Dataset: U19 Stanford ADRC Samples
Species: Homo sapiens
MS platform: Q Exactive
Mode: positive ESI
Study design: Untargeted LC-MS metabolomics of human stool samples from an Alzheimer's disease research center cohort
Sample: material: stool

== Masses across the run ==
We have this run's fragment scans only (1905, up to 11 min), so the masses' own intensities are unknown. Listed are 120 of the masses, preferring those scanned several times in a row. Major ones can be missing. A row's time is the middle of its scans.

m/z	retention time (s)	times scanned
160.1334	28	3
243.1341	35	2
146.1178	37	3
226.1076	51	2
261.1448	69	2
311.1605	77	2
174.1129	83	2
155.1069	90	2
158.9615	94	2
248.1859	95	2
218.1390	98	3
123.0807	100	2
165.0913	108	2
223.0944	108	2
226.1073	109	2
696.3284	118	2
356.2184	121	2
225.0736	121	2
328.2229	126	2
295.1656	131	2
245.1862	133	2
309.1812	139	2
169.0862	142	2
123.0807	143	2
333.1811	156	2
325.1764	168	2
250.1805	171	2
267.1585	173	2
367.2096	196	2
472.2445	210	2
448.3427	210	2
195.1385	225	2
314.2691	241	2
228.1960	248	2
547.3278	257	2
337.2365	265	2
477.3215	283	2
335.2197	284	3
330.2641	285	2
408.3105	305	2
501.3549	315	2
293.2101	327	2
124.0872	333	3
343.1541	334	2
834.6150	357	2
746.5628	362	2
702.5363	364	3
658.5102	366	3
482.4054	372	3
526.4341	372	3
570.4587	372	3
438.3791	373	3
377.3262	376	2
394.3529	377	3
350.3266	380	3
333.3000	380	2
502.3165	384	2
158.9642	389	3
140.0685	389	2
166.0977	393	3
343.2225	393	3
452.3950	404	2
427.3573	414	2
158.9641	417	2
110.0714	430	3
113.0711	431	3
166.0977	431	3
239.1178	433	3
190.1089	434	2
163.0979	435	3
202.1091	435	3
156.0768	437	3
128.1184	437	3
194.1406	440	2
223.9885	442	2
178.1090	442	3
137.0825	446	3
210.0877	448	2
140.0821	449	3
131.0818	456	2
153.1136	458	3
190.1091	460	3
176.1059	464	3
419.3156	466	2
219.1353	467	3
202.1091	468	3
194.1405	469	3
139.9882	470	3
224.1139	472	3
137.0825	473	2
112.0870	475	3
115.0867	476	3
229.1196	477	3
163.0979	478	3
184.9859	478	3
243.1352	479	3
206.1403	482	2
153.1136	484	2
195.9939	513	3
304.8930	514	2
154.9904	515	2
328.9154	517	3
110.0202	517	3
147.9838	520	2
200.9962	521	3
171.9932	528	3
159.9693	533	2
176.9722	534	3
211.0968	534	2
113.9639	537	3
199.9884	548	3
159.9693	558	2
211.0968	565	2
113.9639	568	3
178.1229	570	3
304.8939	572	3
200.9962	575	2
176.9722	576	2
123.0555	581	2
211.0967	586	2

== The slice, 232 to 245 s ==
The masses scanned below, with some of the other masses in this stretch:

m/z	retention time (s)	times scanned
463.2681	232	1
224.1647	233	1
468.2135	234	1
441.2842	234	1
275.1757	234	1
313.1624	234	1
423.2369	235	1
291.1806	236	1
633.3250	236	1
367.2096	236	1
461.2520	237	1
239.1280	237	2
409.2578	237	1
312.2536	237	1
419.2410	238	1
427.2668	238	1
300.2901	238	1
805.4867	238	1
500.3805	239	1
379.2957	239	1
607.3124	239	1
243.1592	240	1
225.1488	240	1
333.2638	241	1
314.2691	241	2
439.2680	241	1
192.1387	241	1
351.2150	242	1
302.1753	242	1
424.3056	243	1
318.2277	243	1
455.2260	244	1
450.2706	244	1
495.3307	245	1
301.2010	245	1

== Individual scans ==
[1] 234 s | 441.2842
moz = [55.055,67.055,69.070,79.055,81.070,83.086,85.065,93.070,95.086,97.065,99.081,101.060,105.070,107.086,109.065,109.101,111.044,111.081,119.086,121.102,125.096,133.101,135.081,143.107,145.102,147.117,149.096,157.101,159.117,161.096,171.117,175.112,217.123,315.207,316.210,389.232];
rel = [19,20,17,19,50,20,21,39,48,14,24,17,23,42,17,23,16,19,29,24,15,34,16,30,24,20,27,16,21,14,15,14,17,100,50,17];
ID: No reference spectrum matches. No confident formula. Small ions: 171.117 C13H15+, 159.117 C12H15+, 157.101 C12H13+, 149.096 C10H13O+, 147.117 C11H15+, 145.102 C11H13+, 143.107 C8H15O2+, 135.081 C9H11O+, 133.101 C10H13+, 125.096 C8H13O+, 121.102 C9H13+, 119.086 C9H11+, 111.081 C7H11O+, 111.044 C6H7O2+, 109.101 C8H13+, 109.065 C7H9O+, 107.086 C8H11+, 105.070 C8H9+, 101.060 C5H9O2+, 99.081 C6H11O+, 97.065 C6H9O+, 95.086 C7H11+, 93.070 C7H9+, 85.065 C5H9O+, 83.086 C6H11+, 81.070 C6H9+, 79.055 C6H7+, 69.070 C5H9+, 67.055 C5H7+, 55.055 C4H7+.

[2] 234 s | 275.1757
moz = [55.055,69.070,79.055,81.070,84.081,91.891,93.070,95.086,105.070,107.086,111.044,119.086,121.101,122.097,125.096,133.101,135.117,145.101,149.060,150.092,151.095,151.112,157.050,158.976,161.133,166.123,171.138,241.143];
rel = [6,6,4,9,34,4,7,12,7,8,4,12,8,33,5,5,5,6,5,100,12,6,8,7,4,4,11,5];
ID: Composition C16H23N2O2+; not identified further. Confidence 0.94.
Assigned peaks:
- m/z 171.138 C10H19O2+
- m/z 166.123 C10H16NO+
- m/z 161.133 C12H17+
- m/z 151.112 C10H15O+
- m/z 150.092 C9H12NO+
- m/z 149.060 C9H9O2+
- m/z 145.101 C11H13+
- m/z 135.117 C10H15+
- m/z 133.101 C10H13+
- m/z 125.096 C8H13O+
- m/z 122.097 C8H12N+
- m/z 121.101 C9H13+
- m/z 119.086 C9H11+
- m/z 111.044 C6H7O2+
- m/z 107.086 C8H11+
- m/z 105.070 C8H9+
- m/z 95.086 C7H11+
- m/z 93.070 C7H9+
- m/z 84.081 C5H10N+
- m/z 81.070 C6H9+
- m/z 79.055 C6H7+
- m/z 69.070 C5H9+
- m/z 55.055 C4H7+

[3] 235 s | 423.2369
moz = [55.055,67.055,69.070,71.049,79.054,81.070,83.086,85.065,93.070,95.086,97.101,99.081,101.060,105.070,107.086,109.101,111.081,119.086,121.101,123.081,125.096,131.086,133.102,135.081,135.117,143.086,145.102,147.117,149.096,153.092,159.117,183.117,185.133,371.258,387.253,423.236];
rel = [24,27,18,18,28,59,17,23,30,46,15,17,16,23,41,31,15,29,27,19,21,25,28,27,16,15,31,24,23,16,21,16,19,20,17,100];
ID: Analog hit: Grayanotoxin I | CC(=O)OC1C2CCC3C(C)(O)C4CC(O)C(C)(C)C4(O)C(O)CC13CC2(C)O | [M+Na]+ | delta -12.0000 | -C. Formula C21H36O7, [M+Na]+. The scaffold is a hypothesis.
Assigned peaks:
- m/z 423.236 C21H36NaO7+ precursor
- m/z 185.133 C14H17+
- m/z 183.117 C14H15+
- m/z 159.117 C12H15+
- m/z 149.096 C10H13O+
- m/z 147.117 C11H15+
- m/z 145.102 C11H13+
- m/z 143.086 C11H11+
- m/z 135.117 C10H15+
- m/z 135.081 C9H11O+
- m/z 133.102 C10H13+
- m/z 131.086 C10H11+
- m/z 125.096 C8H13O+
- m/z 123.081 C8H11O+
- m/z 121.101 C9H13+
- m/z 119.086 C9H11+
- m/z 111.081 C7H11O+
- m/z 109.101 C8H13+
- m/z 107.086 C8H11+
- m/z 105.070 C8H9+
- m/z 99.081 C6H11O+
- m/z 97.101 C7H13+
- m/z 95.086 C7H11+
- m/z 93.070 C7H9+
- m/z 83.086 C6H11+
- m/z 81.070 C6H9+
- m/z 79.054 C6H7+
- m/z 69.070 C5H9+
- m/z 67.055 C5H7+
- m/z 55.055 C4H7+

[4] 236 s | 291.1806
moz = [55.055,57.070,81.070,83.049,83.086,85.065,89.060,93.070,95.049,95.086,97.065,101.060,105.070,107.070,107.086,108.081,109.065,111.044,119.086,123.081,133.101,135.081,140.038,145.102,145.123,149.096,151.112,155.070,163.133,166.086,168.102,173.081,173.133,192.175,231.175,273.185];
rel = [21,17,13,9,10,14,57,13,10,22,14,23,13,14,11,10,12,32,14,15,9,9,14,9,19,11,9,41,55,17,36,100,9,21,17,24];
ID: Ion C14H27O6+, likely [M+H]+ of C14H26O6; structure open. Confidence 0.91.
Assigned peaks:
- m/z 173.133 C13H17+
- m/z 173.081 C8H13O4+
- m/z 163.133 C8H19O3+
- m/z 155.070 C8H11O3+
- m/z 151.112 C10H15O+
- m/z 149.096 C10H13O+
- m/z 145.123 C8H17O2+
- m/z 145.102 C11H13+
- m/z 135.081 C9H11O+
- m/z 133.101 C10H13+
- m/z 123.081 C8H11O+
- m/z 119.086 C9H11+
- m/z 111.044 C6H7O2+
- m/z 109.065 C7H9O+
- m/z 107.086 C8H11+
- m/z 107.070 C4H11O3+
- m/z 105.070 C8H9+
- m/z 101.060 C5H9O2+
- m/z 97.065 C6H9O+
- m/z 95.086 C7H11+
- m/z 95.049 C6H7O+
- m/z 93.070 C7H9+
- m/z 89.060 C4H9O2+
- m/z 85.065 C5H9O+
- m/z 83.086 C6H11+
- m/z 83.049 C5H7O+
- m/z 81.070 C6H9+
- m/z 57.070 C4H9+
- m/z 55.055 C4H7+
Structure candidates for C14H26O6 [M+H]+, most likely first:
- 6-[2-(2-butoxyethoxy)ethoxy]-6-oxohexanoic acid, CCCCOCCOCCOC(=O)CCCCC(=O)O (0.46)
- none of these (0.54)

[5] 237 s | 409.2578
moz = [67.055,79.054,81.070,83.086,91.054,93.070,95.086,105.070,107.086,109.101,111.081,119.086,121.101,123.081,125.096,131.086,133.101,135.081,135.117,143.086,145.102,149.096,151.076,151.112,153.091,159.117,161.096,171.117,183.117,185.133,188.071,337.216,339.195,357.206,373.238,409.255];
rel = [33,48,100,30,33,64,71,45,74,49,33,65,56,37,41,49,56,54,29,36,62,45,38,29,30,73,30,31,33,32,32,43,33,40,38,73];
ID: Tentative composition C23H37O6+. Confidence 0.59.
Assigned peaks:
- m/z 409.255 C23H37O6+ precursor
- m/z 373.238 C23H33O4+ loss of 2 H2O
- m/z 357.206 C22H29O4+
- m/z 339.195 C22H27O3+
- m/z 337.216 C23H29O2+
- m/z 185.133 C14H17+
- m/z 183.117 C14H15+
- m/z 171.117 C13H15+
- m/z 161.096 C11H13O+
- m/z 159.117 C12H15+
- m/z 153.091 C9H13O2+
- m/z 151.112 C10H15O+
- m/z 151.076 C9H11O2+
- m/z 149.096 C10H13O+
- m/z 145.102 C11H13+
- m/z 143.086 C11H11+
- m/z 135.117 C10H15+
- m/z 135.081 C9H11O+
- m/z 133.101 C10H13+
- m/z 131.086 C10H11+
- m/z 125.096 C8H13O+
- m/z 123.081 C8H11O+
- m/z 121.101 C9H13+
- m/z 119.086 C9H11+
- m/z 111.081 C7H11O+
- m/z 109.101 C8H13+
- m/z 107.086 C8H11+
- m/z 105.070 C8H9+
- m/z 95.086 C7H11+
- m/z 93.070 C7H9+
- m/z 91.054 C7H7+
- m/z 83.086 C6H11+
- m/z 81.070 C6H9+
- m/z 79.054 C6H7+
- m/z 67.055 C5H7+

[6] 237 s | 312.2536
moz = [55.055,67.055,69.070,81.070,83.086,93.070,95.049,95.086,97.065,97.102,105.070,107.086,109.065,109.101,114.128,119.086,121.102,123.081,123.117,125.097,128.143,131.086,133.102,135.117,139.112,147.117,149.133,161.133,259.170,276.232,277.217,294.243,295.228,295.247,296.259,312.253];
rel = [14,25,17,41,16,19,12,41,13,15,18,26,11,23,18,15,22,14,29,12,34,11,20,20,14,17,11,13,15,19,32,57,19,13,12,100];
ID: Composition C18H34NO3+; not identified further. Confidence 0.97.
Assigned peaks:
- m/z 312.253 C18H34NO3+ precursor
- m/z 295.228 C18H31O3+ loss of NH3
- m/z 294.243 C18H32NO2+ loss of H2O
- m/z 277.217 C18H29O2+ loss of H2O + NH3
- m/z 276.232 C18H30NO+ loss of 2 H2O
- m/z 161.133 C12H17+
- m/z 149.133 C11H17+
- m/z 147.117 C11H15+
- m/z 139.112 C9H15O+
- m/z 135.117 C10H15+
- m/z 133.102 C10H13+
- m/z 131.086 C10H11+
- m/z 128.143 C8H18N+
- m/z 125.097 C8H13O+
- m/z 123.117 C9H15+
- m/z 123.081 C8H11O+
- m/z 121.102 C9H13+
- m/z 119.086 C9H11+
- m/z 114.128 C7H16N+
- m/z 109.101 C8H13+
- m/z 109.065 C7H9O+
- m/z 107.086 C8H11+
- m/z 105.070 C8H9+
- m/z 97.102 C7H13+
- m/z 97.065 C6H9O+
- m/z 95.086 C7H11+
- m/z 95.049 C6H7O+
- m/z 93.070 C7H9+
- m/z 83.086 C6H11+
- m/z 81.070 C6H9+
- m/z 69.070 C5H9+
- m/z 67.055 C5H7+
- m/z 55.055 C4H7+

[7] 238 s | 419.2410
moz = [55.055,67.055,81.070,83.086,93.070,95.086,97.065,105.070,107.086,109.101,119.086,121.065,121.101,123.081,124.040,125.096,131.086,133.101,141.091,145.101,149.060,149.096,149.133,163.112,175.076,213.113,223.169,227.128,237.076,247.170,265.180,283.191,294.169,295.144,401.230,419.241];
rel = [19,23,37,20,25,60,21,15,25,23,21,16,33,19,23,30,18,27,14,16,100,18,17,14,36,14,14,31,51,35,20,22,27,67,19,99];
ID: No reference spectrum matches. No confident formula. Losses from the precursor: H2O to 401.230. Small ions: 149.133 C11H17+, 149.096 C10H13O+, 145.101 C11H13+, 141.091 C8H13O2+, 133.101 C10H13+, 131.086 C10H11+, 125.096 C8H13O+, 124.040 C6H6NO2+, 123.081 C8H11O+, 121.101 C9H13+, 121.065 C8H9O+, 119.086 C9H11+, 109.101 C8H13+, 107.086 C8H11+, 105.070 C8H9+, 97.065 C6H9O+, 95.086 C7H11+, 93.070 C7H9+, 83.086 C6H11+, 81.070 C6H9+, 67.055 C5H7+, 55.055 C4H7+.

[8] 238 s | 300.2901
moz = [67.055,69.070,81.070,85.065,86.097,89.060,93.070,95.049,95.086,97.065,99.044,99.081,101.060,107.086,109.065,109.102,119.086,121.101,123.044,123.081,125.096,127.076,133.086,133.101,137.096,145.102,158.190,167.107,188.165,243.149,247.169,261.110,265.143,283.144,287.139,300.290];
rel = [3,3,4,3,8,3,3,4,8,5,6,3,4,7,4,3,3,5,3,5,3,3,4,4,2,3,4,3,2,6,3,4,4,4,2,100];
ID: Tentative composition C18H38NO2+. Confidence 0.87.
Assigned peaks:
- m/z 300.290 C18H38NO2+ precursor
- m/z 188.165 C10H22NO2+
- m/z 158.190 C10H24N+
- m/z 137.096 C9H13O+
- m/z 133.101 C10H13+
- m/z 127.076 C7H11O2+
- m/z 125.096 C8H13O+
- m/z 123.081 C8H11O+
- m/z 121.101 C9H13+
- m/z 119.086 C9H11+
- m/z 109.102 C8H13+
- m/z 109.065 C7H9O+
- m/z 107.086 C8H11+
- m/z 101.060 C5H9O2+
- m/z 99.081 C6H11O+
- m/z 99.044 C5H7O2+
- m/z 97.065 C6H9O+
- m/z 95.086 C7H11+
- m/z 95.049 C6H7O+
- m/z 93.070 C7H9+
- m/z 86.097 C5H12N+
- m/z 85.065 C5H9O+
- m/z 81.070 C6H9+
- m/z 69.070 C5H9+
- m/z 67.055 C5H7+

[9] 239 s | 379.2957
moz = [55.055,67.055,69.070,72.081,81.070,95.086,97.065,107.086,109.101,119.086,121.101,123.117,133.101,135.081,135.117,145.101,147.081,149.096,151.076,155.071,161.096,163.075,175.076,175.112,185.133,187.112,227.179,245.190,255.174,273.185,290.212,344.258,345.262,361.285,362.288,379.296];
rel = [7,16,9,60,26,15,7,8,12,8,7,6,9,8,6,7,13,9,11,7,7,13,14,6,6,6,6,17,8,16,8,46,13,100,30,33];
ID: Ion C22H39N2O3+, likely [M+H]+ of C22H38N2O3; structure open. Confidence 0.88.
Assigned peaks:
- m/z 379.296 C22H39N2O3+ precursor
- m/z 361.285 C22H37N2O2+ loss of H2O
- m/z 344.258 C22H34NO2+ loss of H2O + NH3
- m/z 290.212 C18H28NO2+ loss of C4H11NO
- m/z 245.190 C17H25O+
- m/z 187.112 C13H15O+
- m/z 185.133 C14H17+
- m/z 175.112 C12H15O+
- m/z 175.076 C11H11O2+
- m/z 163.075 C10H11O2+
- m/z 161.096 C11H13O+
- m/z 155.071 C8H11O3+
- m/z 151.076 C9H11O2+
- m/z 149.096 C10H13O+
- m/z 147.081 C10H11O+
- m/z 145.101 C11H13+
- m/z 135.117 C10H15+
- m/z 135.081 C9H11O+
- m/z 133.101 C10H13+
- m/z 123.117 C9H15+
- m/z 121.101 C9H13+
- m/z 119.086 C9H11+
- m/z 109.101 C8H13+
- m/z 107.086 C8H11+
- m/z 97.065 C6H9O+
- m/z 95.086 C7H11+
- m/z 81.070 C6H9+
- m/z 72.081 C4H10N+
- m/z 69.070 C5H9+
- m/z 67.055 C5H7+
- m/z 55.055 C4H7+

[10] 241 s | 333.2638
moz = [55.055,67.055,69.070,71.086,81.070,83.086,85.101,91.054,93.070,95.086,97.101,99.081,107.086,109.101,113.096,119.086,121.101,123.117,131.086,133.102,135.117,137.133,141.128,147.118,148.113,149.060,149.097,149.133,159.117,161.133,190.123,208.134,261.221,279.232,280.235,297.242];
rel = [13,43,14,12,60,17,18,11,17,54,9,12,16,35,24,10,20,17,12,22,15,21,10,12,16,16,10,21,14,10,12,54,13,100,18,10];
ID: Ion C18H37O5+, likely [M+H]+ of C18H36O5; structure open. Confidence 0.96. Likely class: Fatty Acyls.
Assigned peaks:
- m/z 297.242 C18H33O3+ loss of 2 H2O
- m/z 279.232 C18H31O2+ loss of 3 H2O
- m/z 261.221 C18H29O+
- m/z 161.133 C12H17+
- m/z 159.117 C12H15+
- m/z 149.133 C11H17+
- m/z 149.097 C10H13O+
- m/z 147.118 C11H15+
- m/z 141.128 C9H17O+
- m/z 137.133 C10H17+
- m/z 135.117 C10H15+
- m/z 133.102 C10H13+
- m/z 131.086 C10H11+
- m/z 123.117 C9H15+
- m/z 121.101 C9H13+
- m/z 119.086 C9H11+
- m/z 113.096 C7H13O+
- m/z 109.101 C8H13+
- m/z 107.086 C8H11+
- m/z 99.081 C6H11O+
- m/z 97.101 C7H13+
- m/z 95.086 C7H11+
- m/z 93.070 C7H9+
- m/z 91.054 C7H7+
- m/z 85.101 C6H13+
- m/z 83.086 C6H11+
- m/z 81.070 C6H9+
- m/z 71.086 C5H11+
- m/z 69.070 C5H9+
- m/z 67.055 C5H7+
- m/z 55.055 C4H7+
Structure candidates for C18H36O5 [M+H]+, most likely first:
- CCCCCC(O)C(O)CC(O)CCCCCCCCC(=O)O (in silico) (0.05)
- 9,10,13-trihydroxystearic acid, CCCCCC(O)CCC(O)C(O)CCCCCCCC(=O)O (0.04)
- 9,12,13-trihydroxyoctadecanoic acid, CCCCCC(O)C(O)CCC(O)CCCCCCCC(=O)O (in silico) (0.03)
- none of these (0.88)

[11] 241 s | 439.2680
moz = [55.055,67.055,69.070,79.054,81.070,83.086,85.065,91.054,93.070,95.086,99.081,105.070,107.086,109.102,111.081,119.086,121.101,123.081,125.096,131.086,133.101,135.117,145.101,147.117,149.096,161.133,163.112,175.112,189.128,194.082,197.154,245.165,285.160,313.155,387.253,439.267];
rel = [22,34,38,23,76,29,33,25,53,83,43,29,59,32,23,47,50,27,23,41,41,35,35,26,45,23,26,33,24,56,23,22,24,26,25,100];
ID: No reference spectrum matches. Candidate ion formulas, none certain: C24H39O7+, score 0.25. Small ions: 163.112 C11H15O+, 161.133 C12H17+, 149.096 C10H13O+, 147.117 C11H15+, 145.101 C11H13+, 135.117 C10H15+, 133.101 C10H13+, 131.086 C10H11+, 125.096 C8H13O+, 123.081 C8H11O+, 121.101 C9H13+, 119.086 C9H11+, 111.081 C7H11O+, 109.102 C8H13+, 107.086 C8H11+, 105.070 C8H9+, 99.081 C6H11O+, 95.086 C7H11+, 93.070 C7H9+, 91.054 C7H7+, 85.065 C5H9O+, 83.086 C6H11+, 81.070 C6H9+, 79.054 C6H7+, 69.070 C5H9+, 67.055 C5H7+, 55.055 C4H7+.

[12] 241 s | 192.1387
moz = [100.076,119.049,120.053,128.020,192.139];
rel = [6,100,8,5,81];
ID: Composition C12H18NO+; not identified further. Confidence 1.00.
Assigned peaks:
- m/z 192.139 C12H18NO+ precursor
- m/z 119.049 C8H7O+ loss of C4H11N
- m/z 100.076 C5H10NO+ loss of C7H8

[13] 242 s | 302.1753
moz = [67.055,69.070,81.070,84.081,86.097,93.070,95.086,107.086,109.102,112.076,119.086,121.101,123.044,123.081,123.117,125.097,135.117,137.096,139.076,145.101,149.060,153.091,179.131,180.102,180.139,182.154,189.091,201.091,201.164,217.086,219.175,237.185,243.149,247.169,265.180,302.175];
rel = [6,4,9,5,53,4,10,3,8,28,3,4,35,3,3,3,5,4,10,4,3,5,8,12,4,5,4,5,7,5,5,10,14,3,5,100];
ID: Ion C18H24NO3+, likely [M+H]+ of C18H23NO3; structure open. This scan alone may not settle the call. Confidence 0.78.
Assigned peaks:
- m/z 302.175 C18H24NO3+ precursor
- m/z 247.169 C16H23O2+ loss of C2HNO
- m/z 219.175 C15H23O+ loss of C3HNO2
- m/z 217.086 C13H13O3+ loss of C5H11N
- m/z 201.164 C15H21+
- m/z 201.091 C13H13O2+
- m/z 189.091 C12H13O2+
- m/z 182.154 C11H20NO+
- m/z 180.139 C11H18NO+
- m/z 180.102 C10H14NO2+
- m/z 179.131 C11H17NO+•
- m/z 153.091 C9H13O2+
- m/z 149.060 C9H9O2+
- m/z 145.101 C11H13+
- m/z 139.076 C8H11O2+
- m/z 137.096 C9H13O+
- m/z 135.117 C10H15+
- m/z 125.097 C8H13O+
- m/z 123.117 C9H15+
- m/z 123.081 C8H11O+
- m/z 123.044 C7H7O2+
- m/z 121.101 C9H13+
- m/z 119.086 C9H11+
- m/z 112.076 C6H10NO+
- m/z 109.102 C8H13+
- m/z 107.086 C8H11+
- m/z 95.086 C7H11+
- m/z 93.070 C7H9+
- m/z 86.097 C5H12N+
- m/z 84.081 C5H10N+
- m/z 81.070 C6H9+
- m/z 69.070 C5H9+
- m/z 67.055 C5H7+
Structure candidates for C18H23NO3 [M+H]+, most likely first:
- O=C(C=CC=CCCc1ccc(O)c(O)c1)N1CCCCC1 (in silico) (0.15)
- none of these (0.85)

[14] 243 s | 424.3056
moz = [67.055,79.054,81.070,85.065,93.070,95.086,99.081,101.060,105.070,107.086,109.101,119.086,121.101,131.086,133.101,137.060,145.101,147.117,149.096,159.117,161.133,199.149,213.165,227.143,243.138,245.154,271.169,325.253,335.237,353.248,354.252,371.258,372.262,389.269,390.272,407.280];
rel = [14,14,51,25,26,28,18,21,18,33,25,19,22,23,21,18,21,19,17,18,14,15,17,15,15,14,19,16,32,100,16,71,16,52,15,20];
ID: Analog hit: 12-Ketolithocholic acid | CC(CCC(=O)O)C1CCC2C3CCC4CC(O)CCC4(C)C3CC(=O)C12C | [M+NH4]+ | delta +15.9949 | +O. Ion C24H42NO5+, neutral C24H38O5. The scaffold is a hypothesis.
Assigned peaks:
- m/z 407.280 C24H39O5+ loss of NH3
- m/z 389.269 C24H37O4+ loss of H2O + NH3
- m/z 371.258 C24H35O3+ loss of 2 H2O + NH3
- m/z 353.248 C24H33O2+
- m/z 325.253 C23H33O+
- m/z 227.143 C16H19O+
- m/z 213.165 C16H21+
- m/z 199.149 C15H19+
- m/z 161.133 C12H17+
- m/z 159.117 C12H15+
- m/z 149.096 C10H13O+
- m/z 147.117 C11H15+
- m/z 145.101 C11H13+
- m/z 133.101 C10H13+
- m/z 131.086 C10H11+
- m/z 121.101 C9H13+
- m/z 119.086 C9H11+
- m/z 109.101 C8H13+
- m/z 107.086 C8H11+
- m/z 105.070 C8H9+
- m/z 101.060 C5H9O2+
- m/z 99.081 C6H11O+
- m/z 95.086 C7H11+
- m/z 93.070 C7H9+
- m/z 85.065 C5H9O+
- m/z 81.070 C6H9+
- m/z 79.054 C6H7+
- m/z 67.055 C5H7+

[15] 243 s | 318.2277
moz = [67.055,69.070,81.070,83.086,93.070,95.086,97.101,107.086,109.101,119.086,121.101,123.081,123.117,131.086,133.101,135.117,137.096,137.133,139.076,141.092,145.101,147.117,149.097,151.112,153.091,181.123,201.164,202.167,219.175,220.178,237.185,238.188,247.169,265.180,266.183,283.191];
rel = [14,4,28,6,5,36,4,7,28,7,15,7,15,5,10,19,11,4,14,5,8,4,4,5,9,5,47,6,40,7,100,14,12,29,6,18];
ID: Ion C16H32NO5+, likely [M+NH4]+ of C16H28O5; structure open. Confidence 0.99.
Assigned peaks:
- m/z 283.191 C16H27O4+ loss of H2O + NH3
- m/z 265.180 C16H25O3+ loss of 2 H2O + NH3
- m/z 247.169 C16H23O2+
- m/z 237.185 C15H25O2+
- m/z 219.175 C15H23O+
- m/z 201.164 C15H21+
- m/z 153.091 C9H13O2+
- m/z 151.112 C10H15O+
- m/z 149.097 C10H13O+
- m/z 147.117 C11H15+
- m/z 145.101 C11H13+
- m/z 141.092 C8H13O2+
- m/z 139.076 C8H11O2+
- m/z 137.133 C10H17+
- m/z 137.096 C9H13O+
- m/z 135.117 C10H15+
- m/z 133.101 C10H13+
- m/z 131.086 C10H11+
- m/z 123.117 C9H15+
- m/z 123.081 C8H11O+
- m/z 121.101 C9H13+
- m/z 119.086 C9H11+
- m/z 109.101 C8H13+
- m/z 107.086 C8H11+
- m/z 97.101 C7H13+
- m/z 95.086 C7H11+
- m/z 93.070 C7H9+
- m/z 83.086 C6H11+
- m/z 81.070 C6H9+
- m/z 69.070 C5H9+
- m/z 67.055 C5H7+

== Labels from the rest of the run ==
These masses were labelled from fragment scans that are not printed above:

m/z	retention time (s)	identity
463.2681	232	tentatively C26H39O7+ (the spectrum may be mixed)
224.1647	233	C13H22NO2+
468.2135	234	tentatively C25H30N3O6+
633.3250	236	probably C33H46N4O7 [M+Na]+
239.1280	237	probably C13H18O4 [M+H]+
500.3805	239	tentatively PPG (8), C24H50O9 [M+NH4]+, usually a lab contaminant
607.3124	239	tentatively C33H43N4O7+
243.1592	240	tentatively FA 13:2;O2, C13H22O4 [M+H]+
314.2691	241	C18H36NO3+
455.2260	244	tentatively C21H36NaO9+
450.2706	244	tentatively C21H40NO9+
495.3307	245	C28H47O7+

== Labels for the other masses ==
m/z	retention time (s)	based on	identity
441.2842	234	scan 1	unknown
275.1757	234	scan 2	C16H23N2O2+
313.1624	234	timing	probably [M+Na]+ of the molecule that gives 291.1806 (C14H26O6)
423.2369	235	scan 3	probably C21H36O7 [M+Na]+
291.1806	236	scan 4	probably C14H26O6 [M+H]+
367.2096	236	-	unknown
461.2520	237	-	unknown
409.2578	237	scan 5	tentatively C23H37O6+
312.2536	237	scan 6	C18H34NO3+
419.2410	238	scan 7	unknown
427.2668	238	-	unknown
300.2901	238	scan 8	tentatively C18H38NO2+
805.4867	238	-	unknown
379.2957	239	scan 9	probably C22H38N2O3 [M+H]+
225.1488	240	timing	probably [M+H-H2O]+ of the molecule that gives 243.1592 (tentatively FA 13:2;O2)
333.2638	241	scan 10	probably C18H36O5 [M+H]+
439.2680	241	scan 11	unknown
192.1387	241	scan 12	C12H18NO+
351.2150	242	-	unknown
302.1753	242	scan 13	probably C18H23NO3 [M+H]+
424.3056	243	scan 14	probably C24H38O5 [M+NH4]+
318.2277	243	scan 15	probably C16H28O5 [M+NH4]+
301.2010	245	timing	probably [M+H]+ of the molecule that gives 318.2277 (C16H28O5)

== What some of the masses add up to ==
- At 236 s, 2 masses probably come from one molecule, C14H26O6: 291.1806 [M+H]+ and 313.1624 [M+Na]+.
- At 240 s, 2 masses probably come from one molecule, tentatively FA 13:2;O2 (C13H22O4): 243.1592 [M+H]+ and 225.1488 [M+H-H2O]+.
- At 243 s, 2 masses probably come from one molecule, C16H28O5: 318.2277 [M+NH4]+ and 301.2010 [M+H]+.